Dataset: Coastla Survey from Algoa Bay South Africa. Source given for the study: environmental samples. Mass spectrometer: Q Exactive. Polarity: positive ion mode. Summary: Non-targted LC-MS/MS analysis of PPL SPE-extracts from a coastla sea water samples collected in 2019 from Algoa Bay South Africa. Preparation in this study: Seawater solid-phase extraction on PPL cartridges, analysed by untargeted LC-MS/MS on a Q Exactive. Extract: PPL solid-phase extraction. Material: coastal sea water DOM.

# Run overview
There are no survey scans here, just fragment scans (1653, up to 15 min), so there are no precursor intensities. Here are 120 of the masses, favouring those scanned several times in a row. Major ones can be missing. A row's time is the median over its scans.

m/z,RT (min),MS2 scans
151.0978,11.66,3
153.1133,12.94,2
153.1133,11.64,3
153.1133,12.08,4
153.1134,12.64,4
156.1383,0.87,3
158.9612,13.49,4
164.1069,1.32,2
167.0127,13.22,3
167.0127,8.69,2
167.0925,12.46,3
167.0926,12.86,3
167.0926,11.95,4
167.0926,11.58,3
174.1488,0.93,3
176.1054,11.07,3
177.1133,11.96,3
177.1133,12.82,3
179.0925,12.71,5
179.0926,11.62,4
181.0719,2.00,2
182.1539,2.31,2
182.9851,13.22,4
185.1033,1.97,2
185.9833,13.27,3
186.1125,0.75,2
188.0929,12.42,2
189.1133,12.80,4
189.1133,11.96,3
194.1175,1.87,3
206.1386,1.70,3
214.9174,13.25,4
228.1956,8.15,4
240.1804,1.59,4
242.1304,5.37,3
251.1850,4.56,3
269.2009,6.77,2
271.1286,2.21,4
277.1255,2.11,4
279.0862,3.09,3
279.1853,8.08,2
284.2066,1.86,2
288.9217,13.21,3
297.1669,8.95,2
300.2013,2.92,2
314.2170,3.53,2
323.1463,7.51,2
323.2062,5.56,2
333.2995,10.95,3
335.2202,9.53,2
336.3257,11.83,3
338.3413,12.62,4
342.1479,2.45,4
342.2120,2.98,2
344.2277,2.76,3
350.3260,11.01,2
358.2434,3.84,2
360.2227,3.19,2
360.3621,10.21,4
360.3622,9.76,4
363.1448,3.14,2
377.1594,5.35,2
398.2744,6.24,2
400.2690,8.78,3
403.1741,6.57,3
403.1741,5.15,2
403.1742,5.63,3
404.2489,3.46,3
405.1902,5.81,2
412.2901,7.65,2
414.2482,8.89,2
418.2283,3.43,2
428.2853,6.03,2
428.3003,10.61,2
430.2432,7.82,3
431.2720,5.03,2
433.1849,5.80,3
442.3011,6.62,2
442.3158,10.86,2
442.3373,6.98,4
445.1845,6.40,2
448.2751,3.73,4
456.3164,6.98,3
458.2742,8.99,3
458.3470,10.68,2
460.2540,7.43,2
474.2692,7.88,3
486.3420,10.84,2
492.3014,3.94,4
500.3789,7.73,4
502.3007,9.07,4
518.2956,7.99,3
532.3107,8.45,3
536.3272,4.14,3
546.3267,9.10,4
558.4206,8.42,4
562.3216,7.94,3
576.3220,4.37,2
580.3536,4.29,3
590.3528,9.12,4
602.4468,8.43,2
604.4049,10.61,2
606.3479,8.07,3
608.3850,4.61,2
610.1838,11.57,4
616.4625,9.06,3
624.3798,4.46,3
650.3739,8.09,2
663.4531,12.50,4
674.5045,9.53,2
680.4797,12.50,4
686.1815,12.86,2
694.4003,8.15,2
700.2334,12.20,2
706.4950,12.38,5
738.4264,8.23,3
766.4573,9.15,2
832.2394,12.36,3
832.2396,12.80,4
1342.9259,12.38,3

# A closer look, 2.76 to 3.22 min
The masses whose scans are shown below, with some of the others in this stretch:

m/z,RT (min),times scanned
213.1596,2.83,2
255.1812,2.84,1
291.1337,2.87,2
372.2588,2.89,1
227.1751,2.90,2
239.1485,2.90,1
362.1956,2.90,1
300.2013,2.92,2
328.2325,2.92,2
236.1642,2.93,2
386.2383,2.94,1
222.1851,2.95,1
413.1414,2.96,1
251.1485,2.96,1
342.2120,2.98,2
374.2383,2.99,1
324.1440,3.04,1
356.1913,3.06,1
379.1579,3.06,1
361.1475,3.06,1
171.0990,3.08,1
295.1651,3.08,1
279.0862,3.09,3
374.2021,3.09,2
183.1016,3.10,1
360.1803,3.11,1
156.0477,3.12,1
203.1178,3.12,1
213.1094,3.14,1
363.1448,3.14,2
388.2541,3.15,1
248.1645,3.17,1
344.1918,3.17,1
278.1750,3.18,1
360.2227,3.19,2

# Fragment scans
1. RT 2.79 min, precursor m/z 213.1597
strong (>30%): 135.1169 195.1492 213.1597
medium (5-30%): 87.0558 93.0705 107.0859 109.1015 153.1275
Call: The ion is C11H21N2O2+.
Fragment ions:
  87.0558: C3H7N2O+
  93.0705: C7H9+
  107.0859: C8H11+
  109.1015: C8H13+
  135.1169: C10H15+
  153.1275: C10H17O+
  195.1492: C11H19N2O+
  213.1597: C11H21N2O2+ (precursor)

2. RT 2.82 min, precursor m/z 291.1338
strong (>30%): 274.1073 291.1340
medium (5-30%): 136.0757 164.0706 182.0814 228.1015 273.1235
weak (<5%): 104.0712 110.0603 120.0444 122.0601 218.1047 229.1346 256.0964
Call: The ion is C15H19N2O4+.
Fragment ions:
  104.0712: C4H10NO2+
  110.0603: C6H8NO+
  120.0444: C7H6NO+
  122.0601: C7H8NO+
  136.0757: C8H10NO+
  164.0706: C9H10NO2+
  182.0814: C9H12NO3+
  228.1015: C14H14NO2+
  229.1346: C14H17N2O+
  256.0964: C15H14NO3+
  273.1235: C15H17N2O3+
  274.1073: C15H16NO4+
  291.1340: C15H19N2O4+ (precursor)

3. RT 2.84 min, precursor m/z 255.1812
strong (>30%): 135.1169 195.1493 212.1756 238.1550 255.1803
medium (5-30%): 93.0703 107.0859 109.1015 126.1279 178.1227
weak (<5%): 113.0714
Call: Likely formula C12H22N4O2 ([M+H]+, ion C12H23N4O2+).
Fragment ions:
  93.0703: C7H9+
  107.0859: C8H11+
  109.1015: C8H13+
  113.0714: C5H9N2O+
  126.1279: C8H16N+
  135.1169: C10H15+
  178.1227: C11H16NO+
  195.1493: C11H19N2O+
  212.1756: C11H22N3O+
  238.1550: C12H20N3O2+
  255.1803: C12H23N4O2+ (precursor)
Structure candidates for C12H22N4O2 [M+H]+, most likely first:
  0.28 CC1(C)C2CCC1(C)C(NC(N)=O)C2NC(N)=O
  0.04 CC1NC(=O)NC1CCCCC1NC(=O)NC1C (in silico)
  0.68 other

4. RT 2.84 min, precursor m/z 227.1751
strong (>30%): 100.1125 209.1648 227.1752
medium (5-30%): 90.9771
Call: The ion is C12H23N2O2+.
Fragment ions:
  100.1125: C6H14N+
  209.1648: C12H21N2O+
  227.1752: C12H23N2O2+ (precursor)

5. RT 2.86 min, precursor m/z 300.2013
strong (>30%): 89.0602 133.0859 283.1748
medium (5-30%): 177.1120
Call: Best structure, with high confidence: Hexaethylene glycol, OCCOCCOCCOCCOCCOCCO (C12H26O7, [M+NH4]+).
Fragment ions:
  89.0602: C4H9O2+ from *CCOCCO
  133.0859: C6H13O3+ from *CCOCCOCCO
  283.1748: C12H27O7+
Structure candidates for C12H26O7 [M+NH4]+, most likely first:
  0.95 Hexaethylene glycol, OCCOCCOCCOCCOCCOCCO
  0.05 other

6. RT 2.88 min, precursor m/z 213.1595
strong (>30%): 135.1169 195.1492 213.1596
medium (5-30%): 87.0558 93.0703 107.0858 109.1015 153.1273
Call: The ion is C11H21N2O2+.
Fragment ions:
  87.0558: C3H7N2O+
  93.0703: C7H9+
  107.0858: C8H11+
  109.1015: C8H13+
  135.1169: C10H15+
  153.1273: C10H17O+
  195.1492: C11H19N2O+
  213.1596: C11H21N2O2+ (precursor)

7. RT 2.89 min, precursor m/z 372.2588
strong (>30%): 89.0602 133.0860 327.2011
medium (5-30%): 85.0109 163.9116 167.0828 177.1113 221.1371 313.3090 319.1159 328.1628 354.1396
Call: Likely formula C16H34O8 ([M+NH4]+, ion C16H38NO8+).
Fragment ions:
  89.0602: C4H9O2+
  133.0860: C6H13O3+
  327.2011: C14H31O8+
Structure candidates for C16H34O8 [M+NH4]+, most likely first:
  0.20 CCOCCOCCOCCOCCOCCOCCOCCO
  0.80 other

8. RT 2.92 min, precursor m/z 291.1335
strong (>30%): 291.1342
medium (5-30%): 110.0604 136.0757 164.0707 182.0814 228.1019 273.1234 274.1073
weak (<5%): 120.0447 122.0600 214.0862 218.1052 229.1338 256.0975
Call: The ion is C15H19N2O4+.
Fragment ions:
  110.0604: C6H8NO+
  120.0447: C7H6NO+
  122.0600: C7H8NO+
  136.0757: C8H10NO+
  164.0707: C9H10NO2+
  182.0814: C9H12NO3+
  214.0862: C13H12NO2+
  228.1019: C14H14NO2+
  229.1338: C14H17N2O+
  256.0975: C15H14NO3+
  273.1234: C15H17N2O3+
  274.1073: C15H16NO4+
  291.1342: C15H19N2O4+ (precursor)

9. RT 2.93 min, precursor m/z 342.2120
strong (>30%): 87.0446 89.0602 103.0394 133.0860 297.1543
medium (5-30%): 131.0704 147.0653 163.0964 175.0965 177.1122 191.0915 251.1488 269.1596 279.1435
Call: [M+NH4]+ of C14H28O8; a weak lead is CCOC(=O)COCCOCCOCCOCCOCCO or something close to it.
Fragment ions:
  87.0446: C4H7O2+
  89.0602: C4H9O2+
  103.0394: C4H7O3+
  131.0704: C6H11O3+
  133.0860: C6H13O3+
  147.0653: C6H11O4+
  163.0964: C7H15O4+
  175.0965: C8H15O4+
  177.1122: C8H17O4+
  251.1488: C11H23O6+
  269.1596: C11H25O7+
  279.1435: C12H23O7+
  297.1543: C12H25O8+
Structure candidates for C14H28O8 [M+NH4]+, most likely first:
  0.42 CCOC(=O)COCCOCCOCCOCCOCCO
  0.58 other

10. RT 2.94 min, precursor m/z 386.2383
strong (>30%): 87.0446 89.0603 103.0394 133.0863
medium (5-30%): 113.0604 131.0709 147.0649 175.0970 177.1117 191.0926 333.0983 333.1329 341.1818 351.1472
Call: Likely formula C16H32O9 ([M+NH4]+, ion C16H36NO9+).
Fragment ions:
  87.0446: C4H7O2+
  89.0603: C4H9O2+
  103.0394: C4H7O3+
  113.0604: C6H9O2+
  131.0709: C6H11O3+
  133.0863: C6H13O3+
  147.0649: C6H11O4+
  175.0970: C8H15O4+
  177.1117: C8H17O4+
  191.0926: C8H15O5+
  341.1818: C14H29O9+
Structure candidates for C16H32O9 [M+NH4]+, most likely first:
  0.15 CCOC(=O)COCCOCCOCCOCCOCCOCCO
  0.85 other

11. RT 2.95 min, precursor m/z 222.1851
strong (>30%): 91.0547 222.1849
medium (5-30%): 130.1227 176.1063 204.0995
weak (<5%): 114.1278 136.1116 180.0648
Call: Tentative composition C14H24NO+. This scan alone may not settle the call.
Fragment ions:
  91.0547: C7H7+
  114.1278: C7H16N+
  130.1227: C7H16NO+
  136.1116: C9H14N+
  222.1849: C14H24NO+ (precursor)

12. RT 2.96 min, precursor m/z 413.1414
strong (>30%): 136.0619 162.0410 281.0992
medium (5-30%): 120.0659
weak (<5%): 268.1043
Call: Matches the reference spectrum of N6-Threonylcarbamoyladenosine. Formula C15H20N6O8, ion [M+H]+, structure CC(O)C(NC(=O)Nc1ncnc2c1ncn2C1OC(CO)C(O)C1O)C(=O)O. No standard was run, so an isomer is possible.
Fragment ions:
  120.0659: C4H10NO3+ from *NC(C(=O)O)C(C)O
  136.0619: C5H6N5+ protonated adenine
  281.0992: C10H13N6O4+ from *n1cnc2c(NC(=O)NC(C(=O)O)C(C)O)ncnc21

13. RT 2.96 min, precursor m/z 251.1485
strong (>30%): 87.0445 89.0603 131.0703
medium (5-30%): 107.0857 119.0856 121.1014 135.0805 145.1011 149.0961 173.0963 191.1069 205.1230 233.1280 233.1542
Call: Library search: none. Tentative formulas, best first: C11H23O6+, score 0.42. Fragments with one fitting formula: 135.0805 C9H11O+, 131.0703 C6H11O3+, 121.1014 C9H13+, 107.0857 C8H11+, 89.0603 C4H9O2+, 87.0445 C4H7O2+. Commonly read as 89.0603 (polyethylene glycol unit), though other structures fit.

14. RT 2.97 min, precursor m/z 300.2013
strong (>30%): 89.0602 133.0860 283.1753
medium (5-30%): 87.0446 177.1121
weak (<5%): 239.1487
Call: Best structure, with high confidence: Hexaethylene glycol, OCCOCCOCCOCCOCCOCCO (C12H26O7, [M+NH4]+).
Fragment ions:
  87.0446: C4H7O2+
  89.0602: C4H9O2+ from *CCOCCO
  133.0860: C6H13O3+ from *CCOCCOCCO
  239.1487: C10H23O6+ from *OCCOCCOCCOCCOCCO
  283.1753: C12H27O7+
Structure candidates for C12H26O7 [M+NH4]+, most likely first:
  0.94 Hexaethylene glycol, OCCOCCOCCOCCOCCOCCO
  0.06 other

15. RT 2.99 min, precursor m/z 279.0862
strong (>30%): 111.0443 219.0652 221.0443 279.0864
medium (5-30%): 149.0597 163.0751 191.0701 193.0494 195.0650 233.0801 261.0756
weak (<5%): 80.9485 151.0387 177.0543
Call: The ion is C14H15O6+.
Fragment ions:
  111.0443: C6H7O2+
  149.0597: C9H9O2+
  151.0387: C8H7O3+
  163.0751: C10H11O2+
  177.0543: C10H9O3+
  191.0701: C11H11O3+
  193.0494: C10H9O4+
  195.0650: C10H11O4+
  219.0652: C12H11O4+
  221.0443: C11H9O5+
  261.0756: C14H13O5+
  279.0864: C14H15O6+ (precursor)

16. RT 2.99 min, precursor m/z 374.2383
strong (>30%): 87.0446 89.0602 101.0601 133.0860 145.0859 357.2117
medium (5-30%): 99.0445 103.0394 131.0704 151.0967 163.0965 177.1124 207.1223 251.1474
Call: Likely formula C15H32O9 ([M+NH4]+, ion C15H36NO9+).
Fragment ions:
  87.0446: C4H7O2+
  89.0602: C4H9O2+
  99.0445: C5H7O2+
  101.0601: C5H9O2+
  103.0394: C4H7O3+
  131.0704: C6H11O3+
  133.0860: C6H13O3+
  145.0859: C7H13O3+
  151.0967: C6H15O4+
  163.0965: C7H15O4+
  177.1124: C8H17O4+
  357.2117: C15H33O9+

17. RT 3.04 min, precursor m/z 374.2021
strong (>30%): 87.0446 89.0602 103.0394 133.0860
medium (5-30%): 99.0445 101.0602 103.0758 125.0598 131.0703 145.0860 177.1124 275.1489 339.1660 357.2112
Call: Tentative composition C14H32NO10+.
Fragment ions:
  87.0446: C4H7O2+
  89.0602: C4H9O2+
  99.0445: C5H7O2+
  101.0602: C5H9O2+
  103.0394: C4H7O3+
  103.0758: C5H11O2+
  125.0598: C7H9O2+
  131.0703: C6H11O3+
  133.0860: C6H13O3+
  145.0860: C7H13O3+
  177.1124: C8H17O4+
  275.1489: C13H23O6+
  339.1660: C14H27O9+

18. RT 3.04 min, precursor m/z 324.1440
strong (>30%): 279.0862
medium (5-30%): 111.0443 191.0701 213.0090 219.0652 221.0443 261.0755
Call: Tentative composition C16H22NO6+.
Fragment ions:
  111.0443: C6H7O2+
  191.0701: C11H11O3+
  219.0652: C12H11O4+
  221.0443: C11H9O5+
  261.0755: C14H13O5+
  279.0862: C14H15O6+

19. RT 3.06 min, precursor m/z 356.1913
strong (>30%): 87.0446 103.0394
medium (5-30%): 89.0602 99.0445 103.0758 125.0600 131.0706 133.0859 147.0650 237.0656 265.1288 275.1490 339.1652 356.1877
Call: Likely formula C14H26O9 ([M+NH4]+, ion C14H30NO9+).
Fragment ions:
  87.0446: C4H7O2+
  89.0602: C4H9O2+
  99.0445: C5H7O2+
  103.0394: C4H7O3+
  103.0758: C5H11O2+
  125.0600: C7H9O2+
  131.0706: C6H11O3+
  133.0859: C6H13O3+
  147.0650: C6H11O4+
  265.1288: C11H21O7+
  275.1490: C13H23O6+
  339.1652: C14H27O9+
Structure candidates for C14H26O9 [M+NH4]+, most likely first:
  0.12 CCOC(=O)COCCOCCOCCOCCOCC(=O)O
  0.06 COC(=O)CCOCCOCCOCCOCCOCC(=O)O
  0.82 other

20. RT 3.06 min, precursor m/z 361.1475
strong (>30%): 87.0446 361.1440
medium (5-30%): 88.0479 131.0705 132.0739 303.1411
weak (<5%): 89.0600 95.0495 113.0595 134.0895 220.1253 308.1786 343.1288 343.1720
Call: Elutes with scan 19, and the two masses fit one molecule, C14H26O9, as [M+NH4]+ there and [M+Na]+ here. Going by this scan only: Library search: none. Formula: undetermined. Fragments with one fitting formula: 131.0705 C6H11O3+, 113.0595 C6H9O2+, 95.0495 C6H7O+, 89.0600 C4H9O2+, 87.0446 C4H7O2+.

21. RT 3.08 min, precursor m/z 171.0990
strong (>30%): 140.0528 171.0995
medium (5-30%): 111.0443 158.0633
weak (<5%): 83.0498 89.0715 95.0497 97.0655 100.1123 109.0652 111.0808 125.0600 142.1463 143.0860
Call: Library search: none. Formula: undetermined. Fragments with one fitting formula: 125.0600 C7H9O2+, 111.0443 C6H7O2+, 97.0655 C6H9O+, 95.0497 C6H7O+.

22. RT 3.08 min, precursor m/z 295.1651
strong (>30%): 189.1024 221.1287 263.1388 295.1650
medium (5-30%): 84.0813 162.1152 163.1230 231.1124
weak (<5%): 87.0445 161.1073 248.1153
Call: Tentative composition C15H23N2O4+.
Fragment ions:
  84.0813: C5H10N+
  87.0445: C4H7O2+
  161.1073: C10H13N2+
  162.1152: C10H14N2+•
  163.1230: C10H15N2+
  189.1024: C11H13N2O+
  221.1287: C12H17N2O2+
  231.1124: C13H15N2O2+
  263.1388: C14H19N2O3+
  295.1650: C15H23N2O4+ (precursor)

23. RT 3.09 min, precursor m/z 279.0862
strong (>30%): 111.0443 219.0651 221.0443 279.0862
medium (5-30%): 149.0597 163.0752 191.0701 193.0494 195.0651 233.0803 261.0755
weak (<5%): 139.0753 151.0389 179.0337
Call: The ion is C14H15O6+.
Fragment ions:
  111.0443: C6H7O2+
  139.0753: C8H11O2+
  149.0597: C9H9O2+
  151.0389: C8H7O3+
  163.0752: C10H11O2+
  179.0337: C9H7O4+
  191.0701: C11H11O3+
  193.0494: C10H9O4+
  195.0651: C10H11O4+
  219.0651: C12H11O4+
  221.0443: C11H9O5+
  261.0755: C14H13O5+
  279.0862: C14H15O6+ (precursor)

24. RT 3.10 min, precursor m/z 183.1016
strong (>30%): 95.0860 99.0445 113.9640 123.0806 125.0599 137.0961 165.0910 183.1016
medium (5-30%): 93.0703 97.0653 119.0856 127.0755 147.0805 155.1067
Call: The ion is C10H15O3+.
Fragment ions:
  93.0703: C7H9+
  95.0860: C7H11+
  97.0653: C6H9O+
  99.0445: C5H7O2+
  119.0856: C9H11+
  123.0806: C8H11O+
  125.0599: C7H9O2+
  127.0755: C7H11O2+
  137.0961: C9H13O+
  147.0805: C10H11O+
  155.1067: C9H15O2+
  165.0910: C10H13O2+
  183.1016: C10H15O3+ (precursor)

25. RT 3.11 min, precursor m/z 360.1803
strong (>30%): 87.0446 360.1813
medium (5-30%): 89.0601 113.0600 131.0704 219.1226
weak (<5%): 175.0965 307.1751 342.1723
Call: C20H26NO5+ fits the precursor's mass; [M+H]+ of C20H25NO5. Structure not assigned.
Fragment ions:
  87.0446: C4H7O2+
  113.0600: C6H9O2+
  131.0704: C6H11O3+
  175.0965: C8H15O4+
  219.1226: C10H19O5+
  360.1813: C20H26NO5+ (precursor)

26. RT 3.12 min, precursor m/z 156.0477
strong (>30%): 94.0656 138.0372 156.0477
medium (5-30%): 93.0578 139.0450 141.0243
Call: Likely formula C7H9NOS ([M+H]+, ion C7H10NOS+).
Fragment ions:
  94.0656: C6H8N+
  138.0372: C7H8NS+
  139.0450: C7H9NS+•
  156.0477: C7H10NOS+ (precursor)
Structure candidates for C7H9NOS [M+H]+, most likely first:
  0.34 N-(2-methylsulfanylphenyl)hydroxylamine, CSc1ccccc1NO
  0.04 2-methylsulfinylaniline, CS(=O)c1ccccc1N
  0.62 other

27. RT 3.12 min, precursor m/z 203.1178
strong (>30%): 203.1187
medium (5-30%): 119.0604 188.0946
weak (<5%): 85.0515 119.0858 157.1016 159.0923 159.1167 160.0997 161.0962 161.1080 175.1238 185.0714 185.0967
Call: Tentative composition C12H15N2O+.
Fragment ions:
  119.0604: C7H7N2+
  119.0858: C9H11+
  159.0923: C10H11N2+
  160.0997: C10H12N2+•
  161.0962: C11H13O+
  161.1080: C10H13N2+
  175.1238: C11H15N2+
  188.0946: C11H12N2O+•
  203.1187: C12H15N2O+ (precursor)

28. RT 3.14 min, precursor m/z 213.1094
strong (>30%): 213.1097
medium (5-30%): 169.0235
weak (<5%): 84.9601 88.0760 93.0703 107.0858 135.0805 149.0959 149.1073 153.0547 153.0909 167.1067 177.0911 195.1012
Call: The ion is C9H18NaO4+. This ion alone may not settle the call.

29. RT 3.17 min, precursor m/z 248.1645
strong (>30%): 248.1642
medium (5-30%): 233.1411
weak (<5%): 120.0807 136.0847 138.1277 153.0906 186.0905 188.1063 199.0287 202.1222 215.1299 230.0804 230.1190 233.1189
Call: Likely formula C15H21NO2 ([M+H]+, ion C15H22NO2+).
Fragment ions:
  120.0807: C8H10N+
  138.1277: C9H16N+
  153.0906: C9H13O2+
  202.1222: C13H16NO+
  233.1411: C14H19NO2+•
  248.1642: C15H22NO2+ (precursor)

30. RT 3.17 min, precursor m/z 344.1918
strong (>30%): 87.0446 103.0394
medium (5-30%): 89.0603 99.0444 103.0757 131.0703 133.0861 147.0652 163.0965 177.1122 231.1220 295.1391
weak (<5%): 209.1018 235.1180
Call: Likely formula C13H26O9 ([M+NH4]+, ion C13H30NO9+).
Fragment ions:
  87.0446: C4H7O2+
  89.0603: C4H9O2+
  99.0444: C5H7O2+
  103.0394: C4H7O3+
  103.0757: C5H11O2+
  131.0703: C6H11O3+
  133.0861: C6H13O3+
  147.0652: C6H11O4+
  163.0965: C7H15O4+
  177.1122: C8H17O4+
  209.1018: C8H17O6+
  235.1180: C10H19O6+
  295.1391: C12H23O8+

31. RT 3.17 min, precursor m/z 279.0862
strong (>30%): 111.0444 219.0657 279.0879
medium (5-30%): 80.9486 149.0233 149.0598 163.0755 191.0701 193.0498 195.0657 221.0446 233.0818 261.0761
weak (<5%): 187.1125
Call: Likely formula C14H14O6 ([M+H]+, ion C14H15O6+).
Fragment ions:
  111.0444: C6H7O2+
  149.0233: C8H5O3+
  149.0598: C9H9O2+
  163.0755: C10H11O2+
  191.0701: C11H11O3+
  193.0498: C10H9O4+
  195.0657: C10H11O4+
  219.0657: C12H11O4+
  221.0446: C11H9O5+
  233.0818: C13H13O4+
  261.0761: C14H13O5+
  279.0879: C14H15O6+ (precursor)

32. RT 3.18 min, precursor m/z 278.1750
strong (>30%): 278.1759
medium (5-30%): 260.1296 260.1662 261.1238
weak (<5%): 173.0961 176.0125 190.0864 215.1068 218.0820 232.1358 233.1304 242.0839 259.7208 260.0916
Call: Tentative composition C16H24NO3+.

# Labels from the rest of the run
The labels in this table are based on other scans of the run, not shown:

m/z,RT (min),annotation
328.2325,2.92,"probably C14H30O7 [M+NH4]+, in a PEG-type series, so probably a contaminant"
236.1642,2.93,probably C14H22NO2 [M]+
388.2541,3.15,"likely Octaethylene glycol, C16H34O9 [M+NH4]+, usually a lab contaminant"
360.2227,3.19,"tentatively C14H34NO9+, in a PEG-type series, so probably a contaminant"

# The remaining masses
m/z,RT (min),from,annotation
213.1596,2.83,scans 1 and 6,C11H21N2O2+
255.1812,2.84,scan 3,probably C12H22N4O2 [M+H]+
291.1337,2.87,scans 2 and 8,C15H19N2O4+
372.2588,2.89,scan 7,"probably C16H34O8 [M+NH4]+, in a PEG-type series, so probably a contaminant"
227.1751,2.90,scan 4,C12H23N2O2+
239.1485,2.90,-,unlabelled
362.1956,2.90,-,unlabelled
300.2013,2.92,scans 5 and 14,"Hexaethylene glycol, C12H26O7 [M+NH4]+, usually a lab contaminant"
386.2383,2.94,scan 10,"probably C16H32O9 [M+NH4]+, in a PEG-type series, so probably a contaminant"
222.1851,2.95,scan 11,tentatively C14H24NO+
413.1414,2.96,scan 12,"putatively N6-Threonylcarbamoyladenosine, C15H20N6O8 [M+H]+"
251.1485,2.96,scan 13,unlabelled
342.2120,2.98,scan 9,"tentatively CCOC(=O)COCCOCCOCCOCCOCCO or an isomer, C14H28O8 [M+NH4]+, usually a lab contaminant"
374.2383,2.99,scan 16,"probably C15H32O9 [M+NH4]+, in a PEG-type series, so probably a contaminant"
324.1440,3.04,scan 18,tentatively C16H22NO6+
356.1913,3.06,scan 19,probably C14H26O9 [M+NH4]+
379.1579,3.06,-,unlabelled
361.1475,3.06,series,"probably a PEG-type polymer or detergent, in a series 44.026 Da apart in neutral mass"
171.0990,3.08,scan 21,unlabelled
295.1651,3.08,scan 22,tentatively C15H23N2O4+
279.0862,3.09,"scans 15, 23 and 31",probably C14H14O6 [M+H]+
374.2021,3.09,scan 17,tentatively C14H32NO10+
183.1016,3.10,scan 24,C10H15O3+
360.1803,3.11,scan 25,probably C20H25NO5 [M+H]+
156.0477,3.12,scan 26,probably C7H9NOS [M+H]+
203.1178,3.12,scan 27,tentatively C12H15N2O+
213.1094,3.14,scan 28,probably C9H18NaO4+
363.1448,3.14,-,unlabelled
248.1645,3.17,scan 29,probably C15H21NO2 [M+H]+
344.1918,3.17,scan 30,probably C13H26O9 [M+NH4]+
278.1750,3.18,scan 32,tentatively C16H24NO3+